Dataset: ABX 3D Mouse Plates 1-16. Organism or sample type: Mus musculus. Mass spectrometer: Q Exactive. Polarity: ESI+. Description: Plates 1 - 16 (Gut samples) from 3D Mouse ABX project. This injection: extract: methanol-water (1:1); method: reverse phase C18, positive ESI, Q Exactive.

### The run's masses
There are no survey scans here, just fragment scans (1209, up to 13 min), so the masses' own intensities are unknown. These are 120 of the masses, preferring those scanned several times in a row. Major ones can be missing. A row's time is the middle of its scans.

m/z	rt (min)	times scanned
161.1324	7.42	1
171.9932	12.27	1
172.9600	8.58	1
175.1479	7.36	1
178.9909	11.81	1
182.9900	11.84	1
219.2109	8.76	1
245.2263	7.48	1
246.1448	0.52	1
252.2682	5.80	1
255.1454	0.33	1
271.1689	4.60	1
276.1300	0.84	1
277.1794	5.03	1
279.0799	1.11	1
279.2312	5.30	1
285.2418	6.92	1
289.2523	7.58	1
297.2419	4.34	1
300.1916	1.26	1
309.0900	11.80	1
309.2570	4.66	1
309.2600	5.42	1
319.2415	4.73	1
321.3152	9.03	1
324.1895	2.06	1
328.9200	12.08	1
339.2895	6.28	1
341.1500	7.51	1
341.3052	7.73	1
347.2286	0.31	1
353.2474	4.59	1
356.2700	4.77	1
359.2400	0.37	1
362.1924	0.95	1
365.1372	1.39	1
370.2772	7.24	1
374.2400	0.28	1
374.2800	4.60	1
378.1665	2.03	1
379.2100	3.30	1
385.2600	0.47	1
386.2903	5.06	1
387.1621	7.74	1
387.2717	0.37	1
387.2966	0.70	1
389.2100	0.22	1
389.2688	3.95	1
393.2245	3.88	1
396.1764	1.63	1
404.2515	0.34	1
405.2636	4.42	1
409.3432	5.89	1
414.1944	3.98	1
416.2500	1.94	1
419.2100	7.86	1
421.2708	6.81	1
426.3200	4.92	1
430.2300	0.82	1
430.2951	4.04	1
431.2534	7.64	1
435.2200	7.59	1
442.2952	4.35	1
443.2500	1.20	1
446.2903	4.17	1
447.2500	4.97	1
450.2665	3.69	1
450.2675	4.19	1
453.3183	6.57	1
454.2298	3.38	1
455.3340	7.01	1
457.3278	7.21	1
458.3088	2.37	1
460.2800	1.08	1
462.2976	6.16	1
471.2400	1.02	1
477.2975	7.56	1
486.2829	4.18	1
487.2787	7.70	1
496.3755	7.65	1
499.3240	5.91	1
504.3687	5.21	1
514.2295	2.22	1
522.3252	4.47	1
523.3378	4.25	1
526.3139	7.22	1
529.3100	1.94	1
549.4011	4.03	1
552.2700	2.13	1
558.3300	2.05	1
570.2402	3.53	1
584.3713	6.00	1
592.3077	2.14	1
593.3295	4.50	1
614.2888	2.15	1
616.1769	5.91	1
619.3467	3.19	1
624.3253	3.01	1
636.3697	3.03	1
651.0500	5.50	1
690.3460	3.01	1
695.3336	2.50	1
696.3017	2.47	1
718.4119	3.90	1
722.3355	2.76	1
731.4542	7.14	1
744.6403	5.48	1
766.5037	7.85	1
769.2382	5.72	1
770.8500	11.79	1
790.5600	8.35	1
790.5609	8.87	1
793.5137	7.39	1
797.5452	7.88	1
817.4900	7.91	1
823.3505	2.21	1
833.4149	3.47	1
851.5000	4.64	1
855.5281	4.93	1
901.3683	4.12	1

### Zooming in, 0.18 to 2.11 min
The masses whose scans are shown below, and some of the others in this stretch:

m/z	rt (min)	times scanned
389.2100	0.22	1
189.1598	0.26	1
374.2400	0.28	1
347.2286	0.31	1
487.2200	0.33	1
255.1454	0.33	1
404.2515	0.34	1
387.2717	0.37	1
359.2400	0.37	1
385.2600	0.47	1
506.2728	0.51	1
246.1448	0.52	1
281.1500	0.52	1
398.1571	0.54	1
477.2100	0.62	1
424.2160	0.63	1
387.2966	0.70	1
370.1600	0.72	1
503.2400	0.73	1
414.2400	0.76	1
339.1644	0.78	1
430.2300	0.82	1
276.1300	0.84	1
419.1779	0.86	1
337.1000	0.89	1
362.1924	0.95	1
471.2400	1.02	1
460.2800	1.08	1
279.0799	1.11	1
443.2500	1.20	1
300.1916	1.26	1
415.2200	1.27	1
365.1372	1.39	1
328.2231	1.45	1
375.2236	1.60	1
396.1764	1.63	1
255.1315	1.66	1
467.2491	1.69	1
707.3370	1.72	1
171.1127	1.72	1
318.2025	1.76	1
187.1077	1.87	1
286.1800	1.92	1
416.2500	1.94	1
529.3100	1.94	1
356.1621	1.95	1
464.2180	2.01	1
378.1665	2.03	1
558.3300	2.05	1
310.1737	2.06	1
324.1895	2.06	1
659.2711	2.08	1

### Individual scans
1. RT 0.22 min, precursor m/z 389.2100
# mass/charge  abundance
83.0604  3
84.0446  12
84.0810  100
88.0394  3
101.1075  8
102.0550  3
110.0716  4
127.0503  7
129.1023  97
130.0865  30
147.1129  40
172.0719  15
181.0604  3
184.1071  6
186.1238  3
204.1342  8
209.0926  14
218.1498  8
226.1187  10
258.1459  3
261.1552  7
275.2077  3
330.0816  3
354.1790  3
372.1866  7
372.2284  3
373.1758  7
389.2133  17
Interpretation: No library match. No formula scored well. Small ions: 172.0719 C6H10N3O3+, 147.1129 C6H15N2O2+, 130.0865 C6H12NO2+, 129.1023 C6H13N2O+, 127.0503 C5H7N2O2+, 101.1075 C5H13N2+, 84.0810 C5H10N+, 84.0446 C4H6NO+.

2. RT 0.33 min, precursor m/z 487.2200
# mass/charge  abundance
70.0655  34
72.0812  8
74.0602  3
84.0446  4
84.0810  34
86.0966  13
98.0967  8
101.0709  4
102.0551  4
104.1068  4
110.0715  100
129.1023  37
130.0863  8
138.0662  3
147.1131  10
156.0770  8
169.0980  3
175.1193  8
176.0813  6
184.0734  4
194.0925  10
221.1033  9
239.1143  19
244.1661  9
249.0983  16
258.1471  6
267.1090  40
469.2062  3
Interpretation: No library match. No formula scored well. Small ions: 156.0770 C6H10N3O2+, 147.1131 C6H15N2O2+, 130.0863 C6H12NO2+, 129.1023 C6H13N2O+, 110.0715 C5H8N3+, 98.0967 C6H12N+, 86.0966 C5H12N+, 84.0810 C5H10N+, 72.0812 C4H10N+, 70.0655 C4H8N+.

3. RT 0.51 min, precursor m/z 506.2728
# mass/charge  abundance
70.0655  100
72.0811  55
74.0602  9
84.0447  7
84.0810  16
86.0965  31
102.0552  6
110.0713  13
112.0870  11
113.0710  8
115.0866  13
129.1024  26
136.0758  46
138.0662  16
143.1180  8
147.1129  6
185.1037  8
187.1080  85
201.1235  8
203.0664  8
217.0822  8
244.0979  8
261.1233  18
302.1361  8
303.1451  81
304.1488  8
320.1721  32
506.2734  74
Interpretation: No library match. No formula scored well. Small ions: 147.1129 C6H15N2O2+, 143.1180 C7H15N2O+, 138.0662 C6H8N3O+, 136.0758 C8H10NO+, 129.1024 C6H13N2O+, 115.0866 C5H11N2O+, 113.0710 C5H9N2O+, 112.0870 C5H10N3+, 110.0713 C5H8N3+, 102.0552 C4H8NO2+, 86.0965 C5H12N+, 84.0810 C5H10N+, 84.0447 C4H6NO+, 74.0602 C3H8NO+, 72.0811 C4H10N+, 70.0655 C4H8N+.

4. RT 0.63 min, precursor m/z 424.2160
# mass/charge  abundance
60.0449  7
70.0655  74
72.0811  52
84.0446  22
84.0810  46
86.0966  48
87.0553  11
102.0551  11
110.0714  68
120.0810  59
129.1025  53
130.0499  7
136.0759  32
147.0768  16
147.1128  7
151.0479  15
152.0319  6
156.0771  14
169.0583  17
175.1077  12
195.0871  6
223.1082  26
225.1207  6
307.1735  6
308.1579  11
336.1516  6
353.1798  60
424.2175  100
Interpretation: C17H31N5NaO6+; most likely C17H31N5O6 as [M+Na]+. No structure assigned. Likely class: Polypeptides. A better scan would help confirm this.
Structure candidates for C17H31N5O6 [M+Na]+, most likely first:
  CCC(C)C(NC(=O)C(C)NC(=O)C(N)CCC(N)=O)C(=O)NC(C)C(=O)O (in silico): 0.12
  CC(C)CC(NC(=O)C(C)NC(=O)C(N)CCC(N)=O)C(=O)NC(C)C(=O)O (in silico): 0.04
  none of these: 0.84
Peaks:
  424.2175 precursor
  353.1798 C14H26N4NaO5+ (C3H5NO lost)
  307.1735 C13H24N4NaO3+
  225.1207 C9H18N2NaO3+
  223.1082 C11H15N2O3+
  175.1077 C7H15N2O3+
  169.0583 C5H10N2NaO3+
  156.0771 C6H10N3O2+
  152.0319 C5H7NNaO3+
  151.0479 C5H8N2NaO2+
  147.1128 C6H15N2O2+
  147.0768 C5H11N2O3+
  136.0759 C8H10NO+
  130.0499 C5H8NO3+
  129.1025 C6H13N2O+
  120.0810 C8H10N+
  110.0714 C5H8N3+
  102.0551 C4H8NO2+
  87.0553 C3H7N2O+
  86.0966 C5H12N+
  84.0810 C5H10N+
  84.0446 C4H6NO+
  72.0811 C4H10N+
  70.0655 C4H8N+
  60.0449 C2H6NO+

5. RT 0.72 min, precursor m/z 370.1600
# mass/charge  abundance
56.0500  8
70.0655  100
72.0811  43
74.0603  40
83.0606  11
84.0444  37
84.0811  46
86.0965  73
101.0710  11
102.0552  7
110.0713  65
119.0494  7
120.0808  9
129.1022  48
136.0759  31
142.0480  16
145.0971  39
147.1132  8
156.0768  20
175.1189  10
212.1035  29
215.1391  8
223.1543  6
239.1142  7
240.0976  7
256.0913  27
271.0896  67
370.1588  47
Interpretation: Ion formula probably C16H24N3O7+. This ion alone may not settle the call.
Peaks:
  370.1588 precursor
  240.0976 C10H14N3O4+
  215.1391 C10H19N2O3+
  212.1035 C9H14N3O3+
  156.0768 C6H10N3O2+
  147.1132 C6H15N2O2+
  145.0971 C6H13N2O2+
  136.0759 C8H10NO+
  129.1022 C6H13N2O+
  120.0808 C8H10N+
  119.0494 C8H7O+
  110.0713 C5H8N3+
  102.0552 C4H8NO2+
  101.0710 C4H9N2O+
  86.0965 C5H12N+
  84.0811 C5H10N+
  84.0444 C4H6NO+
  83.0606 C4H7N2+
  74.0603 C3H8NO+
  72.0811 C4H10N+
  70.0655 C4H8N+
  56.0500 C3H6N+

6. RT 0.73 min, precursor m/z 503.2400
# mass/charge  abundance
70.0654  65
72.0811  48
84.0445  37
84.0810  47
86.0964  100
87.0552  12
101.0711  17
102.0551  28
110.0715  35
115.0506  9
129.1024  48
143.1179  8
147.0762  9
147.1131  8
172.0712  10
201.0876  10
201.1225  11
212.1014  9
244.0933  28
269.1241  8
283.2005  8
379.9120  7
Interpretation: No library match. Formula candidates: C27H31N6O4+, score 0.09. Small ions: 172.0712 C6H10N3O3+, 147.1131 C6H15N2O2+, 147.0762 C5H11N2O3+, 143.1179 C7H15N2O+, 129.1024 C6H13N2O+, 115.0506 C4H7N2O2+, 110.0715 C5H8N3+, 102.0551 C4H8NO2+, 101.0711 C4H9N2O+, 87.0552 C3H7N2O+, 86.0964 C5H12N+, 84.0810 C5H10N+, 84.0445 C4H6NO+, 72.0811 C4H10N+, 70.0654 C4H8N+.

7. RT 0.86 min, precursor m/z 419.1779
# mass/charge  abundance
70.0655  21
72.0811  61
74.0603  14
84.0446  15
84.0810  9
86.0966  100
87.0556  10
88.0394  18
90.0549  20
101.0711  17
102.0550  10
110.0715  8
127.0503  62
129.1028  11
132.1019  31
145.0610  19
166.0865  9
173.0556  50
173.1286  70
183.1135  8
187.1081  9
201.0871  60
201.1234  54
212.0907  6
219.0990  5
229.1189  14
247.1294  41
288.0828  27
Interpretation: C16H27N4O9+; most likely C16H26N4O9 as [M+H]+. No structure assigned. Likely class: Polypeptides.
Peaks:
  288.0828 C10H14N3O7+
  247.1294 C10H19N2O5+
  229.1189 C10H17N2O4+
  201.1234 C9H17N2O3+
  201.0871 C8H13N2O4+
  187.1081 C8H15N2O3+
  183.1135 C9H15N2O2+
  173.1286 C8H17N2O2+
  173.0556 C6H9N2O4+
  166.0865 C9H12NO2+
  145.0610 C5H9N2O3+
  132.1019 C6H14NO2+
  129.1028 C6H13N2O+
  127.0503 C5H7N2O2+
  110.0715 C5H8N3+
  102.0550 C4H8NO2+
  101.0711 C4H9N2O+
  90.0549 C3H8NO2+
  88.0394 C3H6NO2+
  87.0556 C3H7N2O+
  86.0966 C5H12N+
  84.0810 C5H10N+
  84.0446 C4H6NO+
  74.0603 C3H8NO+
  72.0811 C4H10N+
  70.0655 C4H8N+

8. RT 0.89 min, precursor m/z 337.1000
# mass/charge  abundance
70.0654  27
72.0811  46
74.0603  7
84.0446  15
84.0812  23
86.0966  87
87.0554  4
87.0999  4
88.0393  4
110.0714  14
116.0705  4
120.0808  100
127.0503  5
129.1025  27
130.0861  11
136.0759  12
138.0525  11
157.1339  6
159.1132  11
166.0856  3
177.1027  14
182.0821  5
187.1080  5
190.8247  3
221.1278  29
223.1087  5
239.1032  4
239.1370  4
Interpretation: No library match. Formula candidates: C13H18N2NaO7+, score 0.16. Small ions: 159.1132 C7H15N2O2+, 136.0759 C8H10NO+, 130.0861 C6H12NO2+, 129.1025 C6H13N2O+, 127.0503 C5H7N2O2+, 120.0808 C8H10N+, 110.0714 C5H8N3+, 86.0966 C5H12N+, 84.0812 C5H10N+, 84.0446 C4H6NO+, 74.0603 C3H8NO+, 72.0811 C4H10N+, 70.0654 C4H8N+.

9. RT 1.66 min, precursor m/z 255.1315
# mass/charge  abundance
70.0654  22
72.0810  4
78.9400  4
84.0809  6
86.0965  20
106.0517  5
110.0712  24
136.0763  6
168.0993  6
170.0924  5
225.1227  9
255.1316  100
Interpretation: C10H20N2NaO4+; most likely C10H20N2O4 as [M+Na]+. No structure assigned. Likely class: Carboxylic acids and derivatives. This ion alone may not settle the call.
Peaks:
  255.1316 precursor
  168.0993 C7H15NNaO2+ (C3H5NO2 lost)
  136.0763 C8H10NO+
  106.0517 C6H6N2+•
  86.0965 C5H12N+
  84.0809 C5H10N+
  72.0810 C4H10N+
  70.0654 C4H8N+

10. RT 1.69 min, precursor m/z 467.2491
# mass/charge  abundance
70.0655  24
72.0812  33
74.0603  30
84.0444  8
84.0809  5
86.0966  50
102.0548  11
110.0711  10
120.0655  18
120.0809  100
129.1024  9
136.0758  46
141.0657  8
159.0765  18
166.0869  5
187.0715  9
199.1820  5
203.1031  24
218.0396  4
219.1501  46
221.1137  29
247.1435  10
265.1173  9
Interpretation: C22H35N4O7+; most likely C22H34N4O7 as [M+H]+. No structure assigned. Likely class: Polypeptides.
Structure candidates for C22H34N4O7 [M+H]+, most likely first:
  CC(C)C(NC(=O)C(N)Cc1ccccc1)C(=O)NC(C(=O)NC(C(=O)O)C(C)O)C(C)O (in silico): 0.11
  CC(C)C(N)C(=O)NC(Cc1ccccc1)C(=O)NC(C(=O)NC(C(=O)O)C(C)O)C(C)O (in silico): 0.06
  none of these: 0.83
Peaks:
  265.1173 C13H17N2O4+
  247.1435 C14H19N2O2+
  221.1137 C8H17N2O5+
  219.1501 C13H19N2O+
  203.1031 C8H15N2O4+
  187.0715 C7H11N2O4+
  166.0869 C9H12NO2+
  159.0765 C6H11N2O3+
  141.0657 C6H9N2O2+
  136.0758 C8H10NO+
  129.1024 C6H13N2O+
  120.0809 C8H10N+
  120.0655 C4H10NO3+
  110.0711 C5H8N3+
  102.0548 C4H8NO2+
  86.0966 C5H12N+
  84.0809 C5H10N+
  84.0444 C4H6NO+
  74.0603 C3H8NO+
  72.0812 C4H10N+
  70.0655 C4H8N+

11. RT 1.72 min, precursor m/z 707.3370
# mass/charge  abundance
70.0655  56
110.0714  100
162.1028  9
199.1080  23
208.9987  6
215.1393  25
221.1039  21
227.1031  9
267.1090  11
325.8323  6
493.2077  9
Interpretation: C31H47N8O11+; most likely C31H46N8O11 as [M+H]+. No structure assigned.
Structure candidates for C31H46N8O11 [M+H]+, most likely first:
  CC(C)C(NC(=O)C1CCCN1C(=O)C(Cc1cnc[nH]1)NC(=O)C(CCC(=O)O)NC(=O)C(CCC(=O)O)NC(=O)C1CCCN1)C(=O)O (in silico): 0.19
  none of these: 0.81
Peaks:
  493.2077 C25H33O10+
  267.1090 C11H15N4O4+
  227.1031 C10H15N2O4+
  221.1039 C10H13N4O2+
  215.1393 C10H19N2O3+
  199.1080 C9H15N2O3+
  162.1028 C9H12N3+
  110.0714 C5H8N3+
  70.0655 C4H8N+

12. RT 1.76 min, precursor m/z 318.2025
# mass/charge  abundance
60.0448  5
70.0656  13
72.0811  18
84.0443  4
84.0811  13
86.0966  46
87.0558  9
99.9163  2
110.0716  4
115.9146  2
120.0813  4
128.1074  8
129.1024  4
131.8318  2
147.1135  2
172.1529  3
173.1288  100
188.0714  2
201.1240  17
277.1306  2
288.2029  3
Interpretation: C14H28N3O5+; most likely C14H27N3O5 as [M+H]+. No structure assigned. Likely class: Carboxylic acids and derivatives.
Structure candidates for C14H27N3O5 [M+H]+, most likely first:
  Ser-Ile-Val, CCC(C)C(NC(=O)C(N)CO)C(=O)NC(C(=O)O)C(C)C: 0.35
  Ser-Leu-Val, CC(C)CC(NC(=O)C(N)CO)C(=O)NC(C(=O)O)C(C)C: 0.11
  none of these: 0.54
Peaks:
  201.1240 C9H17N2O3+
  173.1288 C8H17N2O2+
  129.1024 C6H13N2O+
  128.1074 C7H14NO+
  110.0716 C5H8N3+
  87.0558 C3H7N2O+
  86.0966 C5H12N+
  84.0811 C5H10N+
  72.0811 C4H10N+
  70.0656 C4H8N+
  60.0448 C2H6NO+

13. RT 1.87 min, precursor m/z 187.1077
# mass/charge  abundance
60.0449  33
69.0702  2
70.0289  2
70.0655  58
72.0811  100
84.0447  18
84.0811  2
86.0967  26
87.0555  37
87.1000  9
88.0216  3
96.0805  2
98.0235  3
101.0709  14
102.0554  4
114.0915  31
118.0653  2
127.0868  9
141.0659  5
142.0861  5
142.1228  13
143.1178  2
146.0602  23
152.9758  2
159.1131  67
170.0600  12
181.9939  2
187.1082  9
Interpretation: The ion is C8H15N2O3+.
Structure candidates for C8H14N2O3 [M+H]+, most likely first:
  3-(hydroxymethyl)-6-propan-2-ylpiperazine-2,5-dione, CC(C)C1NC(=O)C(CO)NC1=O: 0.26
  none of these: 0.74
Peaks:
  187.1082 precursor
  159.1131 C7H15N2O2+ (CO lost)
  142.0861 C7H12NO2+ (CH3NO lost)
  141.0659 C6H9N2O2+ (C2H6O lost)
  127.0868 C6H11N2O+ (C2H4O2 lost)
  114.0915 C6H12NO+ (C2H3NO2 lost)
  102.0554 C4H8NO2+ (C4H7NO lost)
  101.0709 C4H9N2O+ (C4H6O2 lost)
  87.0555 C3H7N2O+
  86.0967 C5H12N+
  84.0447 C4H6NO+
  72.0811 C4H10N+
  70.0655 C4H8N+
  60.0449 C2H6NO+

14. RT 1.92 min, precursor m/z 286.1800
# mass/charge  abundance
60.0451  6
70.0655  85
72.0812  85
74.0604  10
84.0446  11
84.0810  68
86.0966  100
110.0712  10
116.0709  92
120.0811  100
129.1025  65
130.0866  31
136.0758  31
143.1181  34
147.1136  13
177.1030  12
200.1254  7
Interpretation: Formula only (level 4): C18H23NO2, [M+H]+.
Peaks:
  136.0758 C8H10NO+
  130.0866 C6H12NO2+
  120.0811 C8H10N+
  116.0709 C5H10NO2+
  86.0966 C5H12N+
  84.0810 C5H10N+
  84.0446 C4H6NO+
  74.0604 C3H8NO+
  72.0812 C4H10N+
  70.0655 C4H8N+
  60.0451 C2H6NO+

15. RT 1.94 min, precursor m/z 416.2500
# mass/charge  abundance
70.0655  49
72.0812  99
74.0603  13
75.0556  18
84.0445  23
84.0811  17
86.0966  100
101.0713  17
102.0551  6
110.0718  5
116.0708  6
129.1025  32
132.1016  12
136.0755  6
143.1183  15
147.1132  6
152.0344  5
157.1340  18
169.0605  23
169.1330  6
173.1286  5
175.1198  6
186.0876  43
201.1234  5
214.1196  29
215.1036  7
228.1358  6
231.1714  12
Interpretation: C18H34N5O6+; most likely C18H33N5O6 as [M+H]+. No structure assigned.
Peaks:
  231.1714 C11H23N2O3+
  215.1036 C9H15N2O4+
  214.1196 C9H16N3O3+
  201.1234 C9H17N2O3+
  186.0876 C7H12N3O3+
  175.1198 C6H15N4O2+
  173.1286 C8H17N2O2+
  169.1330 C9H17N2O+
  169.0605 C7H9N2O3+
  157.1340 C8H17N2O+
  152.0344 C7H6NO3+
  147.1132 C6H15N2O2+
  143.1183 C7H15N2O+
  136.0755 C8H10NO+
  132.1016 C6H14NO2+
  129.1025 C6H13N2O+
  116.0708 C5H10NO2+
  110.0718 C5H8N3+
  102.0551 C4H8NO2+
  101.0713 C4H9N2O+
  86.0966 C5H12N+
  84.0811 C5H10N+
  84.0445 C4H6NO+
  75.0556 C2H7N2O+
  74.0603 C3H8NO+
  72.0812 C4H10N+
  70.0655 C4H8N+

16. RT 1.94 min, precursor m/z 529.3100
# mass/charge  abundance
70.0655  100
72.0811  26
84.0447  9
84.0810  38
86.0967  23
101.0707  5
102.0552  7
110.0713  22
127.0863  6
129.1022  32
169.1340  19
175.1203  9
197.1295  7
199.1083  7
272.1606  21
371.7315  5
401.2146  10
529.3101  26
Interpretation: C22H41N8O7+; most likely C22H40N8O7 as [M+H]+. No structure assigned. Likely class: Polypeptides.
Structure candidates for C22H40N8O7 [M+H]+, most likely first:
  N=C(N)NCCCC(NC(=O)C(CCC(=O)O)NC(=O)C1CCCN1)C(=O)NC(CCCCN)C(=O)O (in silico): 0.07
  N=C(N)NCCCC(N)C(=O)N1CCCC1C(=O)NC(CCC(=O)O)C(=O)NC(CCCCN)C(=O)O (in silico): 0.03
  N=C(N)NCCCC(NC(=O)C(CCC(=O)O)NC(=O)C1CCCN1C(=O)C(N)CCCCN)C(=O)O (in silico): 0.03
  none of these: 0.87
Peaks:
  529.3101 precursor
  401.2146 C16H29N6O6+
  272.1606 C12H22N3O4+
  199.1083 C9H15N2O3+
  197.1295 C10H17N2O2+
  169.1340 C9H17N2O+
  129.1022 C6H13N2O+
  127.0863 C6H11N2O+
  110.0713 C5H8N3+
  102.0552 C4H8NO2+
  101.0707 C4H9N2O+
  86.0967 C5H12N+
  84.0810 C5H10N+
  84.0447 C4H6NO+
  72.0811 C4H10N+
  70.0655 C4H8N+

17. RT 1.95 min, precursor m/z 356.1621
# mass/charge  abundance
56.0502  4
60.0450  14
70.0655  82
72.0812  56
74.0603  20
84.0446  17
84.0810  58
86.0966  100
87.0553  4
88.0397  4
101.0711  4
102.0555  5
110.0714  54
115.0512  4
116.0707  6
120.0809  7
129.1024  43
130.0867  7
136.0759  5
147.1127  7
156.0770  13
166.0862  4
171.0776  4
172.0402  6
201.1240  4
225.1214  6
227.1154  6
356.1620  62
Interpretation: C14H27N3NaO4S+; most likely C14H27N3O4S as [M+Na]+. No structure assigned.
Structure candidates for C14H27N3O4S [M+Na]+, most likely first:
  Ala-Ile-Met, CCC(C)C(NC(=O)C(C)N)C(=O)NC(CCSC)C(=O)O: 0.10
  Ala-Leu-Met, CSCCC(NC(=O)C(CC(C)C)NC(=O)C(C)N)C(=O)O: 0.05
  none of these: 0.85
Peaks:
  356.1620 precursor
  225.1214 C9H18N2NaO3+
  201.1240 C9H17N2O3+
  166.0862 C9H12NO2+
  156.0770 C6H10N3O2+
  147.1127 C6H15N2O2+
  136.0759 C8H10NO+
  130.0867 C6H12NO2+
  129.1024 C6H13N2O+
  120.0809 C8H10N+
  116.0707 C5H10NO2+
  110.0714 C5H8N3+
  102.0555 C4H8NO2+
  88.0397 C3H6NO2+
  86.0966 C5H12N+
  84.0810 C5H10N+
  84.0446 C4H6NO+
  74.0603 C3H8NO+
  72.0812 C4H10N+
  70.0655 C4H8N+
  60.0450 C2H6NO+
  56.0502 C3H6N+

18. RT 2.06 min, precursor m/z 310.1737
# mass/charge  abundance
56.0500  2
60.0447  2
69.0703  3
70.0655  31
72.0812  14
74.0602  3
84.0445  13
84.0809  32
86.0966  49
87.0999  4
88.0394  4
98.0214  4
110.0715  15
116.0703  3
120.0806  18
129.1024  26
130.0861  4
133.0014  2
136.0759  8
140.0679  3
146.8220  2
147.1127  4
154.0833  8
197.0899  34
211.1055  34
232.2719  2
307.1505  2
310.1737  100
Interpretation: C13H25N3NaO4+; most likely C13H25N3O4 as [M+Na]+. No structure assigned.
Structure candidates for C13H25N3O4 [M+Na]+, most likely first:
  Ile-Gly-Val, CCC(C)C(N)C(=O)NCC(=O)NC(C(=O)O)C(C)C: 0.13
  none of these: 0.87
Peaks:
  310.1737 precursor
  211.1055 C8H16N2NaO3+ (C5H9NO lost)
  197.0899 C7H14N2NaO3+
  147.1127 C6H15N2O2+
  140.0679 C5H11NNaO2+
  136.0759 C8H10NO+
  130.0861 C6H12NO2+
  129.1024 C6H13N2O+
  120.0806 C8H10N+
  116.0703 C5H10NO2+
  110.0715 C5H8N3+
  98.0214 C2H5NNaO2+
  88.0394 C3H6NO2+
  86.0966 C5H12N+
  84.0809 C5H10N+
  84.0445 C4H6NO+
  74.0602 C3H8NO+
  72.0812 C4H10N+
  70.0655 C4H8N+
  69.0703 C5H9+
  60.0447 C2H6NO+
  56.0500 C3H6N+

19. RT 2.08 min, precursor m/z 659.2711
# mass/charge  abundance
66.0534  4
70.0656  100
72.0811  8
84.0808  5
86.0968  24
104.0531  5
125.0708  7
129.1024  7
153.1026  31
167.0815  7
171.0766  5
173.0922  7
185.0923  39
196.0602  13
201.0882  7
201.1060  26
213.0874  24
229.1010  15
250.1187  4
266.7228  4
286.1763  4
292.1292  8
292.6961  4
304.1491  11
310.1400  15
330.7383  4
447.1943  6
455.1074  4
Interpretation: C27H43N6O11S+; most likely C27H42N6O11S as [M+H]+. No structure assigned. Likely class: Polypeptides.
Structure candidates for C27H42N6O11S [M+H]+, most likely first:
  CSCCC(NC(=O)C1CCCN1C(=O)C(CC(=O)O)NC(=O)C1CCCN1)C(=O)NC(CCC(=O)O)C(=O)NC(C)C(=O)O (in silico): 0.05
  CSCCC(NC(=O)C1CCCN1C(=O)C1CCCN1C(=O)C(N)CC(=O)O)C(=O)NC(CCC(=O)O)C(=O)NC(C)C(=O)O (in silico): 0.05
  none of these: 0.90
Peaks:
  447.1943 C23H31N2O5S+
  310.1400 C14H20N3O5+
  292.1292 C14H18N3O4+
  286.1763 C13H24N3O4+
  213.0874 C9H13N2O4+
  201.1060 C9H17N2OS+
  201.0882 C9H9N6+
  196.0602 C9H10NO4+
  185.0923 C8H13N2O3+
  173.0922 C7H13N2O3+
  171.0766 C7H11N2O3+
  167.0815 C8H11N2O2+
  153.1026 C8H13N2O+
  129.1024 C6H13N2O+
  125.0708 C6H9N2O+
  104.0531 C4H10NS+
  86.0968 C5H12N+
  84.0808 C5H10N+
  72.0811 C4H10N+
  70.0656 C4H8N+

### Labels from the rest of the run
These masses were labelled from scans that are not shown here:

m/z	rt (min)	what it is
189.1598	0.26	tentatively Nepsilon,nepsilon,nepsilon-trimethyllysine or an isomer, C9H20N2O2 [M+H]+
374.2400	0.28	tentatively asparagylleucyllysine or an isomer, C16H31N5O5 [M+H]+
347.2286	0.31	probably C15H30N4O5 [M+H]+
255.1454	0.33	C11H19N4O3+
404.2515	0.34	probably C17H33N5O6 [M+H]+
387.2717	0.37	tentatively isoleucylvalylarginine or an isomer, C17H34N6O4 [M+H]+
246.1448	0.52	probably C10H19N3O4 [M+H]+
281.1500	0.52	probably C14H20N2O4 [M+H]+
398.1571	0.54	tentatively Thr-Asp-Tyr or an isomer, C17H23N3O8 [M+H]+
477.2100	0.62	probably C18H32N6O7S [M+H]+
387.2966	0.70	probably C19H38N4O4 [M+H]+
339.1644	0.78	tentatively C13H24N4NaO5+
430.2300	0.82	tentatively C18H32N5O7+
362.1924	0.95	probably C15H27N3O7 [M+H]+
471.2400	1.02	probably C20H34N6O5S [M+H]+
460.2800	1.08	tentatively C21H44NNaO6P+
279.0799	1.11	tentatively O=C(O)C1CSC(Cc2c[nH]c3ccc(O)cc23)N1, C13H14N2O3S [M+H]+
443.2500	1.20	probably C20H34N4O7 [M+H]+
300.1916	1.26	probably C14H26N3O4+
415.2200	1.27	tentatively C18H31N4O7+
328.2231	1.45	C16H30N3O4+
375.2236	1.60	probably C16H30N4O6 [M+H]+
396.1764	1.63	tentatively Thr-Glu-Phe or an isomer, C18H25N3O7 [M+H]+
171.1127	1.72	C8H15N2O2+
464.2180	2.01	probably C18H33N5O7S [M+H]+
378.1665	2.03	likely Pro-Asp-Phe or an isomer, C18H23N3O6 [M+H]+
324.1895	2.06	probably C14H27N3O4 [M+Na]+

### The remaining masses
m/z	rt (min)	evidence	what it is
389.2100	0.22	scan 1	unknown
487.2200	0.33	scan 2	unknown
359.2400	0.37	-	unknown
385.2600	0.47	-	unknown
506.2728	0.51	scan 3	unknown
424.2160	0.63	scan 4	probably C17H31N5O6 [M+Na]+
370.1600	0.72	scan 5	tentatively C16H24N3O7+
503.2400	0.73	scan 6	unknown
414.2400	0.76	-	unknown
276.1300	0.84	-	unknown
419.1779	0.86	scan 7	probably C16H26N4O9 [M+H]+
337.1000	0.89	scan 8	unknown
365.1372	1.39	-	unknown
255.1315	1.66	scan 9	probably C10H20N2O4 [M+Na]+
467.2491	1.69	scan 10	probably C22H34N4O7 [M+H]+
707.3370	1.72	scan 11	probably C31H46N8O11 [M+H]+
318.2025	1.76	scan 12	probably C14H27N3O5 [M+H]+
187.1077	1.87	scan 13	C8H15N2O3+
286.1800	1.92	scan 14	probably C18H23NO2 [M+H]+
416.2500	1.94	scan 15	probably C18H33N5O6 [M+H]+
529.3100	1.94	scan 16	probably C22H40N8O7 [M+H]+
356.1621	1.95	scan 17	probably C14H27N3O4S [M+Na]+
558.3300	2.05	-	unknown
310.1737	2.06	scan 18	probably C13H25N3O4 [M+Na]+
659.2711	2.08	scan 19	probably C27H42N6O11S [M+H]+